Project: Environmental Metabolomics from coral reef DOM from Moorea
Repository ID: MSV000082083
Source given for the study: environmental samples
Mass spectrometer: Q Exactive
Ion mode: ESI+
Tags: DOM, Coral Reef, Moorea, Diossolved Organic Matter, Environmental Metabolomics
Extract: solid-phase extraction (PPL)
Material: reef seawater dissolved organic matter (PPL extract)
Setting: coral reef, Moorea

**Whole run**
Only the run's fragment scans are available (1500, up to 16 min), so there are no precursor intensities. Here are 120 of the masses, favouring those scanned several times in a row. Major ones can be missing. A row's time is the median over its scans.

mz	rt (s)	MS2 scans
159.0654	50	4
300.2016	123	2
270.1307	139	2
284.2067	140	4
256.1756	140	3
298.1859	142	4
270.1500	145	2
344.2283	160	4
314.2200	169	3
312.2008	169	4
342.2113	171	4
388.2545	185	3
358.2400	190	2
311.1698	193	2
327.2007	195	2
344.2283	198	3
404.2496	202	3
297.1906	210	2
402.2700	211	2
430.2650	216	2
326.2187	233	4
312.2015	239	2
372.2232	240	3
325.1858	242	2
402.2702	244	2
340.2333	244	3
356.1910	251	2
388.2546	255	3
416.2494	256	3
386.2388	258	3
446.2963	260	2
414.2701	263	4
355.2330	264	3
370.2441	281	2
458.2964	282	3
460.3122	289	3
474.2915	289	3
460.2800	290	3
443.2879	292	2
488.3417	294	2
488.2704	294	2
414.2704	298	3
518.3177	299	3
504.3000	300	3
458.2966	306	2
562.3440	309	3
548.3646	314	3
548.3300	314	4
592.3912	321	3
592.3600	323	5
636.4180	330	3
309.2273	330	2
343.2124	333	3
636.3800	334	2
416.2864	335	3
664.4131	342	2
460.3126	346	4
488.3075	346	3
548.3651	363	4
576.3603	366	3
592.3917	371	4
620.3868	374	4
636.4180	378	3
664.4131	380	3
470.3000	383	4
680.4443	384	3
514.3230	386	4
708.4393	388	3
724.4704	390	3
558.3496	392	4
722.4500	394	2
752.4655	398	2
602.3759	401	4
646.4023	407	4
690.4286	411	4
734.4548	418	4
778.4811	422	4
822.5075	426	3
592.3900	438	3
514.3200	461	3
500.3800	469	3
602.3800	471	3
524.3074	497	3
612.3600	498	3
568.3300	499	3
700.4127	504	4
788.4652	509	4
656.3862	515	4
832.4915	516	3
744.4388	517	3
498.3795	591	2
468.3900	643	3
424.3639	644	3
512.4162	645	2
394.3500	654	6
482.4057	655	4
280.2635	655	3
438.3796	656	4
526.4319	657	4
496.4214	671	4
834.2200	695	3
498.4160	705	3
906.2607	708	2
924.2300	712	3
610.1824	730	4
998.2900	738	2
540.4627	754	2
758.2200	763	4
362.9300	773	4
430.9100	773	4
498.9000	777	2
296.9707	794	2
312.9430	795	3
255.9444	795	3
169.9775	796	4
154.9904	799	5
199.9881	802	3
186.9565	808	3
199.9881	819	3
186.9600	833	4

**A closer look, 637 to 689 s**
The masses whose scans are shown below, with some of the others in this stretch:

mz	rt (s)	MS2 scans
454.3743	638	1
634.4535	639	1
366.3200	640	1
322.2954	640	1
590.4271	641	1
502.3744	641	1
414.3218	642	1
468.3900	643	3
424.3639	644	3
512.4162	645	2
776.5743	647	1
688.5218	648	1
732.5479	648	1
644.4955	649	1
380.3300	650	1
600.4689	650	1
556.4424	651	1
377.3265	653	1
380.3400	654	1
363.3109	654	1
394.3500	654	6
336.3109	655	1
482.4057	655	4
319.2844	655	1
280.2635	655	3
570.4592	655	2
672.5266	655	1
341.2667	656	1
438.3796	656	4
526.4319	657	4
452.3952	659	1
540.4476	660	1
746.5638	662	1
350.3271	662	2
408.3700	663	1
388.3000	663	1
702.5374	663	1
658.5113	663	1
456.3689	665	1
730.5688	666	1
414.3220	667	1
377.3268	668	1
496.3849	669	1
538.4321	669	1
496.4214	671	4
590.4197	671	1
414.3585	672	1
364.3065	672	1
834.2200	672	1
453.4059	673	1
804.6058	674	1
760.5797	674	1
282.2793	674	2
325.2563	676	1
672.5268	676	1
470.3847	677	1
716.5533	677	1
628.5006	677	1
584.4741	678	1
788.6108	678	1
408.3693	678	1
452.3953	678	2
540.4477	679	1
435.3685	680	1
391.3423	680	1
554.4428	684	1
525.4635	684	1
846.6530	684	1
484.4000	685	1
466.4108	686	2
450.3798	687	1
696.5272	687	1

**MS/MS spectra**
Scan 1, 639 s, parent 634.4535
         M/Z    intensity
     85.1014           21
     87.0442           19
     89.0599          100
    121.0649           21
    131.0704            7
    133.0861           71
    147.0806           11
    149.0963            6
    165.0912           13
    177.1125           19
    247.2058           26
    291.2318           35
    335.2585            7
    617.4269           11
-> [M+NH4]+ of Nonoxynol-9 (C33H60O10); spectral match. c1cc(OCCOCCOCCOCCOCCOCCOCCOCCOCCO)ccc1CCCCCCCCC. Belongs to Benzenoids > Phenol ethers.
Assigned peaks:
- m/z 85.1014 C6H13+
- m/z 87.0442 C4H7O2+
- m/z 89.0599 C4H9O2+
- m/z 121.0649 C8H9O+
- m/z 131.0704 C6H11O3+
- m/z 147.0806 C10H11O+
- m/z 149.0963 C10H13O+
- m/z 165.0912 C10H13O2+
- m/z 247.2058 C17H27O+
- m/z 291.2318 C19H31O2+
- m/z 335.2585 C21H35O3+
- m/z 617.4269 C33H61O10+ (NH3 lost)

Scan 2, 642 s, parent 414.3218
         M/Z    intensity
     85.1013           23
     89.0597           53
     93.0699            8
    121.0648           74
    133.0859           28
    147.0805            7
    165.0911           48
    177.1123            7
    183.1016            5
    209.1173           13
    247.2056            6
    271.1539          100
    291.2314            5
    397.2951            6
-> C23H44NO5+; most likely C23H40O5 as [M+NH4]+. No structure assigned.
Assigned peaks:
- m/z 85.1013 C6H13+
- m/z 93.0699 C7H9+
- m/z 121.0648 C8H9O+
- m/z 147.0805 C10H11O+
- m/z 165.0911 C10H13O2+
- m/z 183.1016 C10H15O3+
- m/z 209.1173 C12H17O3+
- m/z 271.1539 C14H23O5+
- m/z 397.2951 C23H41O5+ (NH3 lost)

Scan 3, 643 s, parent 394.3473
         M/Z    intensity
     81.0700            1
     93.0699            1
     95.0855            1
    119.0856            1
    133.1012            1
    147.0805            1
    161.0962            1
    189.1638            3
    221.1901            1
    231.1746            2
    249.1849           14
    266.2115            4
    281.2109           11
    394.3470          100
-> Best ion formula, uncertain: C28H44N+. The call may need more than this one scan.

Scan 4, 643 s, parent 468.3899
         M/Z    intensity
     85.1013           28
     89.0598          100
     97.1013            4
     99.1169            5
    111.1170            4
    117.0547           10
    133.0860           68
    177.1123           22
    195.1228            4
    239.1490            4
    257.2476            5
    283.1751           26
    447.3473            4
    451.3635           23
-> C24H54NO7+; most likely C24H50O7 as [M+NH4]+. No structure assigned. Class: Organooxygen compounds.
Assigned peaks:
- m/z 85.1013 C6H13+
- m/z 99.1169 C7H15+
- m/z 117.0547 C5H9O3+
- m/z 239.1490 C10H23O6+
- m/z 257.2476 C16H33O2+
- m/z 283.1751 C12H27O7+
- m/z 451.3635 C24H51O7+ (NH3 lost)
Structure candidates for C24H50O7 [M+NH4]+, most likely first:
- Hexaethylene glycol monododecyl ether, CCCCCCCCCCCCOCCOCCOCCOCCOCCOCCO 38%
- CCCCCCCCCCC(C)OCCOCCOCCOCCOCCOCCO (in silico) 5%
- not listed 57%

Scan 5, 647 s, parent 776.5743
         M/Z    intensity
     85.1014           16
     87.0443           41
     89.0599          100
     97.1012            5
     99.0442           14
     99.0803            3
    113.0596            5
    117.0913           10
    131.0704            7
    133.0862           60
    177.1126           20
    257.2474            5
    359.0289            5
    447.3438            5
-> C38H82NO14+; most likely C38H78O14 as [M+NH4]+. No structure assigned. Class: Organooxygen compounds.
Assigned peaks:
- m/z 85.1014 C6H13+
- m/z 87.0443 C4H7O2+
- m/z 89.0599 C4H9O2+
- m/z 97.1012 C7H13+
- m/z 99.0442 C5H7O2+
- m/z 113.0596 C6H9O2+
- m/z 117.0913 C6H13O2+
- m/z 131.0704 C6H11O3+
- m/z 257.2474 C16H33O2+

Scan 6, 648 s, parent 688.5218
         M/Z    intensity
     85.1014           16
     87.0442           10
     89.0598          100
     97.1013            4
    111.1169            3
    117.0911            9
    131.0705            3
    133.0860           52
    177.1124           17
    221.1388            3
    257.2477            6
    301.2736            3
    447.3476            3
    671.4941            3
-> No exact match. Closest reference: Polidocanol, CCCCCCCCCCCCOCCOCCOCCOCCOCCOCCOCCOCCOCCO ([M+NH4]+ 600.4681), shifted by +88.0524 (+C4H8O2). Ion C34H74NO12+, neutral C34H70O12. The formula is firmer than the structure.
Assigned peaks:
- m/z 85.1014 C6H13+
- m/z 87.0442 C4H7O2+
- m/z 89.0598 C4H9O2+
- m/z 97.1013 C7H13+
- m/z 111.1169 C8H15+
- m/z 117.0911 C6H13O2+
- m/z 131.0705 C6H11O3+
- m/z 221.1388 C10H21O5+
- m/z 257.2477 C16H33O2+
- m/z 301.2736 C18H37O3+
- m/z 671.4941 C34H71O12+ (NH3 lost)

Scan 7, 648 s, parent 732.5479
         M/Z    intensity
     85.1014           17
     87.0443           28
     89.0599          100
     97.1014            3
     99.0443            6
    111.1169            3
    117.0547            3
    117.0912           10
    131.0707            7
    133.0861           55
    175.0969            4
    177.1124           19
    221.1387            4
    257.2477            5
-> [M+NH4]+ of C36H74O13; a weak lead is CCCCCCCCCCCCOCCOCCOCCOCCOCCOCCOCCOCCOCCOCCOCCOCCO or something close to it. Class: Organooxygen compounds.
Assigned peaks:
- m/z 85.1014 C6H13+
- m/z 87.0443 C4H7O2+
- m/z 89.0599 C4H9O2+
- m/z 99.0443 C5H7O2+
- m/z 117.0912 C6H13O2+
- m/z 131.0707 C6H11O3+
- m/z 257.2477 C16H33O2+

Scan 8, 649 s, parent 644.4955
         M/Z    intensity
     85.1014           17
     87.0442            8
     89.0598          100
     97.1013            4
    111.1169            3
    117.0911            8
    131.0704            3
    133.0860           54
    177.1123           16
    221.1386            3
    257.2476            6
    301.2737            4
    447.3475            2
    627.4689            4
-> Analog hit: Polidocanol | CCCCCCCCCCCCOCCOCCOCCOCCOCCOCCOCCOCCOCCO | [M+NH4]+ | delta +44.0262 | +C2H4O. So [M+NH4]+ of C32H66O11. The formula is firmer than the structure.
Assigned peaks:
- m/z 85.1014 C6H13+
- m/z 87.0442 C4H7O2+
- m/z 89.0598 C4H9O2+
- m/z 97.1013 C7H13+
- m/z 111.1169 C8H15+
- m/z 117.0911 C6H13O2+
- m/z 131.0704 C6H11O3+
- m/z 221.1386 C10H21O5+
- m/z 257.2476 C16H33O2+
- m/z 301.2737 C18H37O3+
- m/z 627.4689 C32H67O11+ (NH3 lost)

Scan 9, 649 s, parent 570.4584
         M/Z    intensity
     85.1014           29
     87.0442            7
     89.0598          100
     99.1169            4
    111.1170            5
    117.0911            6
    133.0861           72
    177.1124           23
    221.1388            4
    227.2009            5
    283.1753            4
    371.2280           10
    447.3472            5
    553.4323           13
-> C29H64NO9+; most likely C29H60O9 as [M+NH4]+. No structure assigned. Class: Organooxygen compounds.
Assigned peaks:
- m/z 85.1014 C6H13+
- m/z 87.0442 C4H7O2+
- m/z 89.0598 C4H9O2+
- m/z 111.1170 C8H15+
- m/z 117.0911 C6H13O2+
- m/z 221.1388 C10H21O5+
- m/z 227.2009 C14H27O2+
- m/z 371.2280 C16H35O9+
- m/z 553.4323 C29H61O9+ (NH3 lost)
Structure candidates for C29H60O9 [M+NH4]+, most likely first:
- CCCCCCCCCCCCCOCCOCCOCCOCCOCCOCCOCCOCCO 24%
- CCCCCCCCCCCCOCCOCCOCCOCCOCCOCCOCCOCCOC 4%
- CC(C)CCCCCCCCCCOCCOCCOCCOCCOCCOCCOCCOCCO 3%
- not listed 69%

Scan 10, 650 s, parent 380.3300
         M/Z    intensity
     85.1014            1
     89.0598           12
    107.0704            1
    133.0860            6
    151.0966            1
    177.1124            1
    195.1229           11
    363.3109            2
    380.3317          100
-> Fragments with one fitting formula: 151.0966 C6H15O4+, 107.0704 C4H11O3+, 89.0598 C4H9O2+, 85.1014 C6H13+. Often a marker: 89.0598 (polyethylene glycol unit); isomers are possible. No confident formula. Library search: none.

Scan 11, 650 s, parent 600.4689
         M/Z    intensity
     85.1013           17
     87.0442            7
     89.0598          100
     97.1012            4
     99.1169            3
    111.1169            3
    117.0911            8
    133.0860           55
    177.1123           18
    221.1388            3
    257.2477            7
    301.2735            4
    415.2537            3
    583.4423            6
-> [M+NH4]+ of C30H62O10; a weak lead is CCCCCCCCCCOCC(C)OCC(C)OCCOCCOCCOCCOCCOCCOCCO or something close to it. Class: Organooxygen compounds.
Assigned peaks:
- m/z 85.1013 C6H13+
- m/z 87.0442 C4H7O2+
- m/z 89.0598 C4H9O2+
- m/z 97.1012 C7H13+
- m/z 117.0911 C6H13O2+
- m/z 257.2477 C16H33O2+
- m/z 301.2735 C18H37O3+
- m/z 583.4423 C30H63O10+ (NH3 lost)

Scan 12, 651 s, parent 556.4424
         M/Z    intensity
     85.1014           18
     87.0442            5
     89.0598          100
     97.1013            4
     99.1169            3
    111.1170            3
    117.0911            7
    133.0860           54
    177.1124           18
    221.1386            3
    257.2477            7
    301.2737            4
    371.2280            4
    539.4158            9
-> [M+NH4]+ of C28H58O9; a weak lead is Octaethylene glycol monododecyl ether, CCCCCCCCCCCCOCCOCCOCCOCCOCCOCCOCCOCCO or something close to it. Class: Organooxygen compounds.
Assigned peaks:
- m/z 85.1014 C6H13+
- m/z 87.0442 C4H7O2+
- m/z 89.0598 C4H9O2+
- m/z 97.1013 C7H13+
- m/z 117.0911 C6H13O2+
- m/z 257.2477 C16H33O2+
- m/z 371.2280 C16H35O9+
- m/z 539.4158 C28H59O9+ (NH3 lost)

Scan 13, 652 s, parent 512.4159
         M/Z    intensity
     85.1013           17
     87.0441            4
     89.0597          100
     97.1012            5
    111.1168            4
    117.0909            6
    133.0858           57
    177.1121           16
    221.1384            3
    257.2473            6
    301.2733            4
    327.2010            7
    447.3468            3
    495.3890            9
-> Likely Dodecylheptaglycol, CCCCCCCCCCCCOCCOCCOCCOCCOCCOCCOCCO or a close isomer (C26H54O8, [M+NH4]+). Class: Organooxygen compounds.
Assigned peaks:
- m/z 85.1013 C6H13+
- m/z 89.0597 C4H9O2+
- m/z 97.1012 C7H13+
- m/z 117.0909 C6H13O2+
- m/z 257.2473 C16H33O2+
- m/z 327.2010 C14H31O8+
- m/z 495.3890 C26H55O8+ (NH3 lost)

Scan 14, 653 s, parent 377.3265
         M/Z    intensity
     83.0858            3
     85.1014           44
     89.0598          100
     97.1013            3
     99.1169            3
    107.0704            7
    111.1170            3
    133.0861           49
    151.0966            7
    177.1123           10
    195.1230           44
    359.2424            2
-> The ion is C21H45O5+. Class: Organooxygen compounds.
Assigned peaks:
- m/z 85.1014 C6H13+
- m/z 107.0704 C4H11O3+
- m/z 151.0966 C6H15O4+
- m/z 195.1230 C8H19O5+

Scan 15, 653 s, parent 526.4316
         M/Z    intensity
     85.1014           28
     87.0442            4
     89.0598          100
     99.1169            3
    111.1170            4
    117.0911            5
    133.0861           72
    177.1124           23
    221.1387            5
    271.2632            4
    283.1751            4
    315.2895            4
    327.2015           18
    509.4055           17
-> C27H60NO8+; most likely C27H56O8 as [M+NH4]+. No structure assigned. Class: Organooxygen compounds.
Assigned peaks:
- m/z 85.1014 C6H13+
- m/z 87.0442 C4H7O2+
- m/z 117.0911 C6H13O2+
- m/z 327.2015 C14H31O8+
- m/z 509.4055 C27H57O8+ (NH3 lost)
Structure candidates for C27H56O8 [M+NH4]+, most likely first:
- CCCCCCCCCCCCCOCCOCCOCCOCCOCCOCCOCCO 19%
- CCCCCCCCCCCC(C)OCCOCCOCCOCCOCCOCCOCCO (in silico) 10%
- not listed 71%

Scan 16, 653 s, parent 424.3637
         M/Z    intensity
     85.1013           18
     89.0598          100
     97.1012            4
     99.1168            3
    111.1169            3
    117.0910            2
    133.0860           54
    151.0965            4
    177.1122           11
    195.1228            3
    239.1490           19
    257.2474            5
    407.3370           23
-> Likely Laureth-5, CCCCCCCCCCCCOCCOCCOCCOCCOCCO or a close isomer (C22H46O6, [M+NH4]+). Class: Organooxygen compounds.
Assigned peaks:
- m/z 85.1013 C6H13+
- m/z 239.1490 C10H23O6+
- m/z 407.3370 C22H47O6+ (NH3 lost)

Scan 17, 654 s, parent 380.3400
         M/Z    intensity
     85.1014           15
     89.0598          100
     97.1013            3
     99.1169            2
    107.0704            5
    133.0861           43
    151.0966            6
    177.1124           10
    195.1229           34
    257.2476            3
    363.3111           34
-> Fragments with one fitting formula: 151.0966 C6H15O4+, 107.0704 C4H11O3+, 89.0598 C4H9O2+, 85.1014 C6H13+. Often a marker: 89.0598 (polyethylene glycol unit); isomers are possible. No confident formula. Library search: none.

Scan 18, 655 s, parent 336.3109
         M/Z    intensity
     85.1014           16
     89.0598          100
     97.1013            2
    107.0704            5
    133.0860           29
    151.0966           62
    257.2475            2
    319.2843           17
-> Likely Triethylene Glycol Monododecyl Ether, CCCCCCCCCCCCOCCOCCOCCO or a close isomer (C18H38O4, [M+NH4]+). Class: Organooxygen compounds.
Assigned peaks:
- m/z 85.1014 C6H13+
- m/z 107.0704 C4H11O3+
- m/z 151.0966 C6H15O4+
- m/z 319.2843 C18H39O4+ (NH3 lost)

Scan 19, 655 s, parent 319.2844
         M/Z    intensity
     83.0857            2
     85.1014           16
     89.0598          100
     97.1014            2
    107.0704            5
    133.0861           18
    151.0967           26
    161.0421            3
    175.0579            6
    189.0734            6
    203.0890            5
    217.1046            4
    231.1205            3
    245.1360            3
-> Appears at about the same time as scan 18, and together they fit one molecule, C18H38O4, as [M+NH4]+ there and [M+H]+ here. Level 3: C18H38O4 | [M+H]+ | Triethylene Glycol Monododecyl Ether or isomer | O(CCOCCO)CCOCCCCCCCCCCCC Chain, branch and double-bond positions are not determined.
Assigned peaks:
- m/z 85.1014 C6H13+
- m/z 97.1014 C7H13+
- m/z 107.0704 C4H11O3+
- m/z 151.0967 C6H15O4+

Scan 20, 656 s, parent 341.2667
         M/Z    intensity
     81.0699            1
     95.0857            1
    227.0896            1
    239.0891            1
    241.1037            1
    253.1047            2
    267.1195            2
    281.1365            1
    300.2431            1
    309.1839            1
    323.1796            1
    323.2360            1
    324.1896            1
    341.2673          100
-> Appears at about the same time as scan 18, and together they fit one molecule, C18H38O4, as [M+NH4]+ there and [M+Na]+ here. That would make the ion C18H38NaO4+.

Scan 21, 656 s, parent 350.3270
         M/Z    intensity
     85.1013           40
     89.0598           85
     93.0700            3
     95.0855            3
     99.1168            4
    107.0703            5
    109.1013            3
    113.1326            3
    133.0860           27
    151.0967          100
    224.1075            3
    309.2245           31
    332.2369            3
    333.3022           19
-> [M+NH4]+ of C19H40O4; a weak lead is 2-[2-(2-tridecoxyethoxy)ethoxy]ethanol, CCCCCCCCCCCCCOCCOCCOCCO or something close to it. Class: Organooxygen compounds.
Assigned peaks:
- m/z 85.1013 C6H13+
- m/z 99.1168 C7H15+
- m/z 107.0703 C4H11O3+
- m/z 151.0967 C6H15O4+

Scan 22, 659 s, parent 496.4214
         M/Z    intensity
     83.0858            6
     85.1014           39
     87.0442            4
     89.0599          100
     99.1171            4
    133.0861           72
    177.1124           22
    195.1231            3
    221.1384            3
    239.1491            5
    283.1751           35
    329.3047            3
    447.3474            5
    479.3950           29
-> [M+NH4]+ of C26H54O7; a weak lead is 3,6,9,12,15,18-Hexaoxadotriacontan-1-ol, CCCCCCCCCCCCCCOCCOCCOCCOCCOCCOCCO or something close to it. Class: Organooxygen compounds.
Assigned peaks:
- m/z 83.0858 C6H11+
- m/z 85.1014 C6H13+
- m/z 87.0442 C4H7O2+
- m/z 239.1491 C10H23O6+
- m/z 283.1751 C12H27O7+
- m/z 479.3950 C26H55O7+ (NH3 lost)

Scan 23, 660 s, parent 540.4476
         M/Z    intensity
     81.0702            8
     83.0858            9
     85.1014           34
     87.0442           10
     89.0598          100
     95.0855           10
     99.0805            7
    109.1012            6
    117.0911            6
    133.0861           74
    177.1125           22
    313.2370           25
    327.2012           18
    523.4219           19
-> C28H62NO8+; most likely C28H58O8 as [M+NH4]+. No structure assigned. Class: Organooxygen compounds.
Assigned peaks:
- m/z 81.0702 C6H9+
- m/z 83.0858 C6H11+
- m/z 85.1014 C6H13+
- m/z 87.0442 C4H7O2+
- m/z 95.0855 C7H11+
- m/z 99.0805 C6H11O+
- m/z 109.1012 C8H13+
- m/z 117.0911 C6H13O2+
- m/z 327.2012 C14H31O8+
- m/z 523.4219 C28H59O8+ (NH3 lost)
Structure candidates for C28H58O8 [M+NH4]+, most likely first:
- CCCCCCCCCCCCCCOCCOCCOCCOCCOCCOCCOCCO 52%
- not listed 48%

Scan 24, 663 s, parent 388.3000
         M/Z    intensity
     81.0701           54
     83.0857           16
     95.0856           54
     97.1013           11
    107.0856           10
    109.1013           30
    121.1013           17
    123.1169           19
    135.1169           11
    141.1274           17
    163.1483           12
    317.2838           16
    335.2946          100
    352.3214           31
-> Fragments with one fitting formula: 163.1483 C12H19+, 141.1274 C9H17O+, 135.1169 C10H15+, 123.1169 C9H15+, 121.1013 C9H13+, 109.1013 C8H13+, 107.0856 C8H11+, 97.1013 C7H13+, 95.0856 C7H11+, 83.0857 C6H11+, 81.0701 C6H9+. No confident formula. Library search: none.

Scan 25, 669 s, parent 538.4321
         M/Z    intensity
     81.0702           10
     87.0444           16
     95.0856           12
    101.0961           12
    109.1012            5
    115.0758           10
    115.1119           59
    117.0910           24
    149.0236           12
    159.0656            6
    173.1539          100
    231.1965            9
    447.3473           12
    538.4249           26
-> Best ion formula, uncertain: C28H60NO8+. The call may need more than this one scan.
Assigned peaks:
- m/z 81.0702 C6H9+
- m/z 87.0444 C4H7O2+
- m/z 95.0856 C7H11+
- m/z 101.0961 C6H13O+
- m/z 109.1012 C8H13+
- m/z 115.0758 C6H11O2+
- m/z 115.1119 C7H15O+
- m/z 117.0910 C6H13O2+
- m/z 149.0236 C8H5O3+
- m/z 159.0656 C7H11O4+
- m/z 173.1539 C10H21O2+
- m/z 231.1965 C13H27O3+
Structure candidates for C28H56O8 [M+NH4]+, most likely first:
- CCCCCCCCCCCCCCCOCCOCCOCCOCCOCCOCC(=O)OC 21%
- not listed 79%

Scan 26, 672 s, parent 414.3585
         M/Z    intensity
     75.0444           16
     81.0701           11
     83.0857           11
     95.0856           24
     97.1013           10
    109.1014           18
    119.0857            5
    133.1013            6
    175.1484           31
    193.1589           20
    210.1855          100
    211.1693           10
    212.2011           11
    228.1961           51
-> Best ion formula, uncertain: C24H48NO4+.
Assigned peaks:
- m/z 75.0444 C3H7O2+
- m/z 81.0701 C6H9+
- m/z 83.0857 C6H11+
- m/z 95.0856 C7H11+
- m/z 97.1013 C7H13+
- m/z 109.1014 C8H13+
- m/z 119.0857 C9H11+
- m/z 175.1484 C13H19+
- m/z 193.1589 C13H21O+
- m/z 210.1855 C13H24NO+
- m/z 211.1693 C13H23O2+
- m/z 212.2011 C13H26NO+
- m/z 228.1961 C13H26NO2+

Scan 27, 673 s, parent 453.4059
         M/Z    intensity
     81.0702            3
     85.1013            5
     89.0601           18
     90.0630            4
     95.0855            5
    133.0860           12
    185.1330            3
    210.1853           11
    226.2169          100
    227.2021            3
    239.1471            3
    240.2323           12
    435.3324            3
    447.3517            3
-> Best ion formula, uncertain: C27H53N2O3+. This ion alone may not settle the call.
Assigned peaks:
- m/z 85.1013 C6H13+
- m/z 95.0855 C7H11+
- m/z 210.1853 C13H24NO+
- m/z 226.2169 C14H28NO+
- m/z 240.2323 C15H30NO+

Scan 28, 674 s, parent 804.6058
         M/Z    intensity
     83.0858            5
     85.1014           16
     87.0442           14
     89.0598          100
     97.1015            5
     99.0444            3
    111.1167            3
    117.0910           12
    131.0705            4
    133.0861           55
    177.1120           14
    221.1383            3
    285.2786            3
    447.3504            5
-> C40H86NO14+; most likely C40H82O14 as [M+NH4]+. No structure assigned. Class: Organooxygen compounds.
Assigned peaks:
- m/z 83.0858 C6H11+
- m/z 85.1014 C6H13+
- m/z 87.0442 C4H7O2+
- m/z 89.0598 C4H9O2+
- m/z 97.1015 C7H13+
- m/z 117.0910 C6H13O2+
Structure candidates for C40H82O14 [M+NH4]+, most likely first:
- CCCCCCCCCCCCCCOCCOCCOCCOCCOCCOCCOCCOCCOCCOCCOCCOCCOCCO 49%
- not listed 51%

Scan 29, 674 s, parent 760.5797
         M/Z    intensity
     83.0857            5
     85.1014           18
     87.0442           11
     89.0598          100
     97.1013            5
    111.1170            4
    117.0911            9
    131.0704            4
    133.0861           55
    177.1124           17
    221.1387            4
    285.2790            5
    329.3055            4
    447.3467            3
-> C38H82NO13+; most likely C38H78O13 as [M+NH4]+. No structure assigned. Class: Organooxygen compounds.
Assigned peaks:
- m/z 83.0857 C6H11+
- m/z 85.1014 C6H13+
- m/z 87.0442 C4H7O2+
- m/z 89.0598 C4H9O2+
- m/z 97.1013 C7H13+
- m/z 117.0911 C6H13O2+
- m/z 131.0704 C6H11O3+
- m/z 285.2790 C18H37O2+

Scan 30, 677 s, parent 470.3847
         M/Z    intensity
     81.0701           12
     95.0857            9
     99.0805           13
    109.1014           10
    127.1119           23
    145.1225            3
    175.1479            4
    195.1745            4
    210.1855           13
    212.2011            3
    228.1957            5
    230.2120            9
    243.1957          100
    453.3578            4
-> Best ion formula, uncertain: C27H52NO5+.
Assigned peaks:
- m/z 81.0701 C6H9+
- m/z 95.0857 C7H11+
- m/z 99.0805 C6H11O+
- m/z 109.1014 C8H13+
- m/z 127.1119 C8H15O+
- m/z 175.1479 C13H19+
- m/z 210.1855 C13H24NO+
- m/z 228.1957 C13H26NO2+
- m/z 230.2120 C13H28NO2+
- m/z 243.1957 C14H27O3+
- m/z 453.3578 C27H49O5+ (NH3 lost)

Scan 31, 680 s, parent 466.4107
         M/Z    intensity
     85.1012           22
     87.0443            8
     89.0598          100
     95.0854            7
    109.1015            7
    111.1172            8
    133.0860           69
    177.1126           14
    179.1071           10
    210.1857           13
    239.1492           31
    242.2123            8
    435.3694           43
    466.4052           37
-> C25H56NO6+; most likely C25H52O6 as [M+NH4]+. No structure assigned. Class: Organooxygen compounds.
Assigned peaks:
- m/z 85.1012 C6H13+
- m/z 87.0443 C4H7O2+
- m/z 95.0854 C7H11+
- m/z 109.1015 C8H13+
- m/z 111.1172 C8H15+
- m/z 179.1071 C11H15O2+
- m/z 210.1857 C13H24NO+
- m/z 239.1492 C10H23O6+
- m/z 242.2123 C14H28NO2+
- m/z 435.3694 C24H51O6+ (CH5N lost)
- m/z 466.4052 C25H56NO6+ (precursor)
Structure candidates for C25H52O6 [M+NH4]+, most likely first:
- CCCCCCCCCCCCCCCOCCOCCOCCOCCOCCO 46%
- not listed 54%

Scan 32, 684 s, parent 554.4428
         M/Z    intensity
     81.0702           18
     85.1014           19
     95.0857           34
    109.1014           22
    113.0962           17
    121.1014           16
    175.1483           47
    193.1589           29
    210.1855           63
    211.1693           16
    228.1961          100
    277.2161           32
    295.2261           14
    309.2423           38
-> Candidate ion formulas, none certain: C32H60NO6+, score 0.87. If right, neutral C32H56O6, [M+NH4]+. Assuming C32H60NO6+: fragments: 309.2423 C19H33O3+, 277.2161 C18H29O2+, 228.1961 C13H26NO2+, 211.1693 C13H23O2+, 210.1855 C13H24NO+, 193.1589 C13H21O+, 175.1483 C13H19+, 121.1014 C9H13+, 113.0962 C7H13O+, 109.1014 C8H13+, 95.0857 C7H11+, 85.1014 C6H13+, 81.0702 C6H9+. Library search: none.

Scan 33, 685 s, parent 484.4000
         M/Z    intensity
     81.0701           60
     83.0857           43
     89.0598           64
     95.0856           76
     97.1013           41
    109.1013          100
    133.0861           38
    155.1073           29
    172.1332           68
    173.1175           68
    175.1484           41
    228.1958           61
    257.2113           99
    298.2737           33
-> Best ion formula, uncertain: C28H54NO5+.
Assigned peaks:
- m/z 81.0701 C6H9+
- m/z 83.0857 C6H11+
- m/z 95.0856 C7H11+
- m/z 97.1013 C7H13+
- m/z 109.1013 C8H13+
- m/z 155.1073 C9H15O2+
- m/z 172.1332 C9H18NO2+
- m/z 173.1175 C9H17O3+
- m/z 175.1484 C13H19+
- m/z 228.1958 C13H26NO2+
- m/z 257.2113 C15H29O3+
- m/z 298.2737 C18H36NO2+

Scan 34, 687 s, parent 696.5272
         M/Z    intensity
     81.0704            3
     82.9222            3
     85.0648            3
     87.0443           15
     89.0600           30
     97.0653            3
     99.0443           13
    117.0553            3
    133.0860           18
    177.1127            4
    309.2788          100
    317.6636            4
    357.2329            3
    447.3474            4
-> [M+NH4]+ of C36H70O11; a weak lead is CCCCCCCCC=CCCCCCCCC(=O)OCCOCCOCCOCCOCCOCCOCCOCCOCCO or something close to it. Class: Fatty Acyls.
Assigned peaks:
- m/z 87.0443 C4H7O2+
- m/z 89.0600 C4H9O2+
- m/z 99.0443 C5H7O2+
- m/z 309.2788 C20H37O2+

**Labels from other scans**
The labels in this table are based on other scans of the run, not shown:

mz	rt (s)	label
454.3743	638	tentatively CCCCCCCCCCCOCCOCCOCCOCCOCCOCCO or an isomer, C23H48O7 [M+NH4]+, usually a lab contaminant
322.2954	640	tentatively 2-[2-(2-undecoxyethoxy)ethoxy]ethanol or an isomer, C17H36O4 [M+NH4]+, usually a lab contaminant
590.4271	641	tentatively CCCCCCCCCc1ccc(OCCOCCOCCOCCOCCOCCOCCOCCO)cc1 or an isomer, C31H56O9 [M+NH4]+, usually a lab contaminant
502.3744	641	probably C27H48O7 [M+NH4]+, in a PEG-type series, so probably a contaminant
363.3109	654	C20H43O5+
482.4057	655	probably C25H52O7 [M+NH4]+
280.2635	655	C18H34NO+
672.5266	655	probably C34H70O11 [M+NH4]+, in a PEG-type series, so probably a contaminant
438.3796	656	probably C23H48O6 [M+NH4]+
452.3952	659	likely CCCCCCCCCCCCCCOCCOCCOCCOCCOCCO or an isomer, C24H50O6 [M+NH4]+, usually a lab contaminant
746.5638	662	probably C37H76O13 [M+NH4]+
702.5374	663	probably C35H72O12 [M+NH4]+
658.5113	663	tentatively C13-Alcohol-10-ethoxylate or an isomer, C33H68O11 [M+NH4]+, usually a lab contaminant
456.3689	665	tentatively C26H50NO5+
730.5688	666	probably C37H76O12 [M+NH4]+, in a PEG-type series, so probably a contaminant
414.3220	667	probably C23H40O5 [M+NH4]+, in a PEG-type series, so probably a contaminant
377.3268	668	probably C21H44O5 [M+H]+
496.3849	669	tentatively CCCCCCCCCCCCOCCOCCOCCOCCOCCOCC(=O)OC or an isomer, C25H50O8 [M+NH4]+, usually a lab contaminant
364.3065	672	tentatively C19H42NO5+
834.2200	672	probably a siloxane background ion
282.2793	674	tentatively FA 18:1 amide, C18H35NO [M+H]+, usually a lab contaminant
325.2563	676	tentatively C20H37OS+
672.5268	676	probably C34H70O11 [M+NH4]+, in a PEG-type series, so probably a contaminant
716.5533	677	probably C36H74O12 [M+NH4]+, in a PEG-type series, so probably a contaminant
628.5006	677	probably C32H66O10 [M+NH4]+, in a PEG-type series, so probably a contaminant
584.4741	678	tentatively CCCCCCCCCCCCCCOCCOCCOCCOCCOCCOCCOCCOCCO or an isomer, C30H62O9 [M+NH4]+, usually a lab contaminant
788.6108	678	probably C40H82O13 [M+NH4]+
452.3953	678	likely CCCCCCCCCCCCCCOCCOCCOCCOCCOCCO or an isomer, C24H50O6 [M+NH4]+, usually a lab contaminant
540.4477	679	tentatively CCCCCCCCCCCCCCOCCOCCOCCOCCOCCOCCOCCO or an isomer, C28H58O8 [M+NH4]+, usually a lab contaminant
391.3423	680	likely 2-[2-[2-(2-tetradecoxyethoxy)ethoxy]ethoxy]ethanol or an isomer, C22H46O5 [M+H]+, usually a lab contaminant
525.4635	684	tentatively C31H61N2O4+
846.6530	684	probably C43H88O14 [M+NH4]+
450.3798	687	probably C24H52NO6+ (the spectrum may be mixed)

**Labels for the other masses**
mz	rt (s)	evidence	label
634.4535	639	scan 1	putatively Nonoxynol-9, C33H60O10 [M+NH4]+, usually a lab contaminant
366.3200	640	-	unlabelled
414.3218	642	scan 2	probably C23H40O5 [M+NH4]+, in a PEG-type series, so probably a contaminant
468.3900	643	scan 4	probably C24H50O7 [M+NH4]+, in a PEG-type series, so probably a contaminant
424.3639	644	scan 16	likely Laureth-5 or an isomer, C22H46O6 [M+NH4]+, usually a lab contaminant
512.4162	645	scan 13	likely Dodecylheptaglycol or an isomer, C26H54O8 [M+NH4]+, usually a lab contaminant
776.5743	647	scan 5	probably C38H78O14 [M+NH4]+, in a PEG-type series, so probably a contaminant
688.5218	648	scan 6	probably C34H70O12 [M+NH4]+, in a PEG-type series, so probably a contaminant
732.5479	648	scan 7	tentatively CCCCCCCCCCCCOCCOCCOCCOCCOCCOCCOCCOCCOCCOCCOCCOCCO or an isomer, C36H74O13 [M+NH4]+, usually a lab contaminant
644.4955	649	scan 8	probably C32H66O11 [M+NH4]+, in a PEG-type series, so probably a contaminant
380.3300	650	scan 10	unlabelled
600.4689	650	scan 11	tentatively CCCCCCCCCCOCC(C)OCC(C)OCCOCCOCCOCCOCCOCCOCCO or an isomer, C30H62O10 [M+NH4]+, usually a lab contaminant
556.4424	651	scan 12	tentatively Octaethylene glycol monododecyl ether or an isomer, C28H58O9 [M+NH4]+, usually a lab contaminant
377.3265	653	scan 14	C21H45O5+
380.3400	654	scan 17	unlabelled
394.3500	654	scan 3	tentatively C28H44N+
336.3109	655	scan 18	likely Triethylene Glycol Monododecyl Ether or an isomer, C18H38O4 [M+NH4]+, usually a lab contaminant
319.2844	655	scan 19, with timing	probably [M+H]+ of the molecule that gives 336.3109 (likely Triethylene Glycol Monododecyl Ether or an isomer), usually a lab contaminant
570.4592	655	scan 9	probably C29H60O9 [M+NH4]+
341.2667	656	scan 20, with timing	probably [M+Na]+ of the molecule that gives 336.3109 (likely Triethylene Glycol Monododecyl Ether or an isomer), usually a lab contaminant
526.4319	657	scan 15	probably C27H56O8 [M+NH4]+
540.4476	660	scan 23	probably C28H58O8 [M+NH4]+, in a PEG-type series, so probably a contaminant
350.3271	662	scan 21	tentatively 2-[2-(2-tridecoxyethoxy)ethoxy]ethanol or an isomer, C19H40O4 [M+NH4]+, usually a lab contaminant
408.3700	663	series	probably an ethoxylated polymer, in a series with steps of C2H4O
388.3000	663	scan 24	unlabelled
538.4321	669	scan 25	tentatively C28H60NO8+
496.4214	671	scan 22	tentatively 3,6,9,12,15,18-Hexaoxadotriacontan-1-ol or an isomer, C26H54O7 [M+NH4]+, usually a lab contaminant
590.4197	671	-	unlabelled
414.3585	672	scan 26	tentatively C24H48NO4+
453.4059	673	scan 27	tentatively C27H53N2O3+
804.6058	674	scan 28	probably C40H82O14 [M+NH4]+, in a PEG-type series, so probably a contaminant
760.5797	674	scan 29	probably C38H78O13 [M+NH4]+, in a PEG-type series, so probably a contaminant
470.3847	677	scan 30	tentatively C27H52NO5+
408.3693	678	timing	probably [M+NH4]+ of the molecule that gives 391.3423 (C22H46O5), usually a lab contaminant
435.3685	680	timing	probably [M+H]+ of the molecule that gives 452.3953 (likely CCCCCCCCCCCCCCOCCOCCOCCOCCOCCO or an isomer), usually a lab contaminant
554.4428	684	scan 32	unlabelled
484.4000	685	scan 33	tentatively C28H54NO5+
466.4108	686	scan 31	probably C25H52O6 [M+NH4]+, in a PEG-type series, so probably a contaminant
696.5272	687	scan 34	tentatively CCCCCCCCC=CCCCCCCCC(=O)OCCOCCOCCOCCOCCOCCOCCOCCOCCO or an isomer, C36H70O11 [M+NH4]+, usually a lab contaminant

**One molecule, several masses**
- At 655 s, 3 masses probably come from one molecule, likely Triethylene Glycol Monododecyl Ether or an isomer (C18H38O4), usually a lab contaminant: 336.3109 [M+NH4]+, 319.2844 [M+H]+ and 341.2667 [M+Na]+.
- At 678 s, 2 masses probably come from one molecule, likely CCCCCCCCCCCCCCOCCOCCOCCOCCOCCO or an isomer (C24H50O6), usually a lab contaminant: 452.3953 [M+NH4]+ and 435.3685 [M+H]+.
- At 680 s, 2 masses probably come from one molecule, likely 2-[2-[2-(2-tetradecoxyethoxy)ethoxy]ethoxy]ethanol or an isomer (C22H46O5), usually a lab contaminant: 391.3423 [M+H]+ and 408.3693 [M+NH4]+.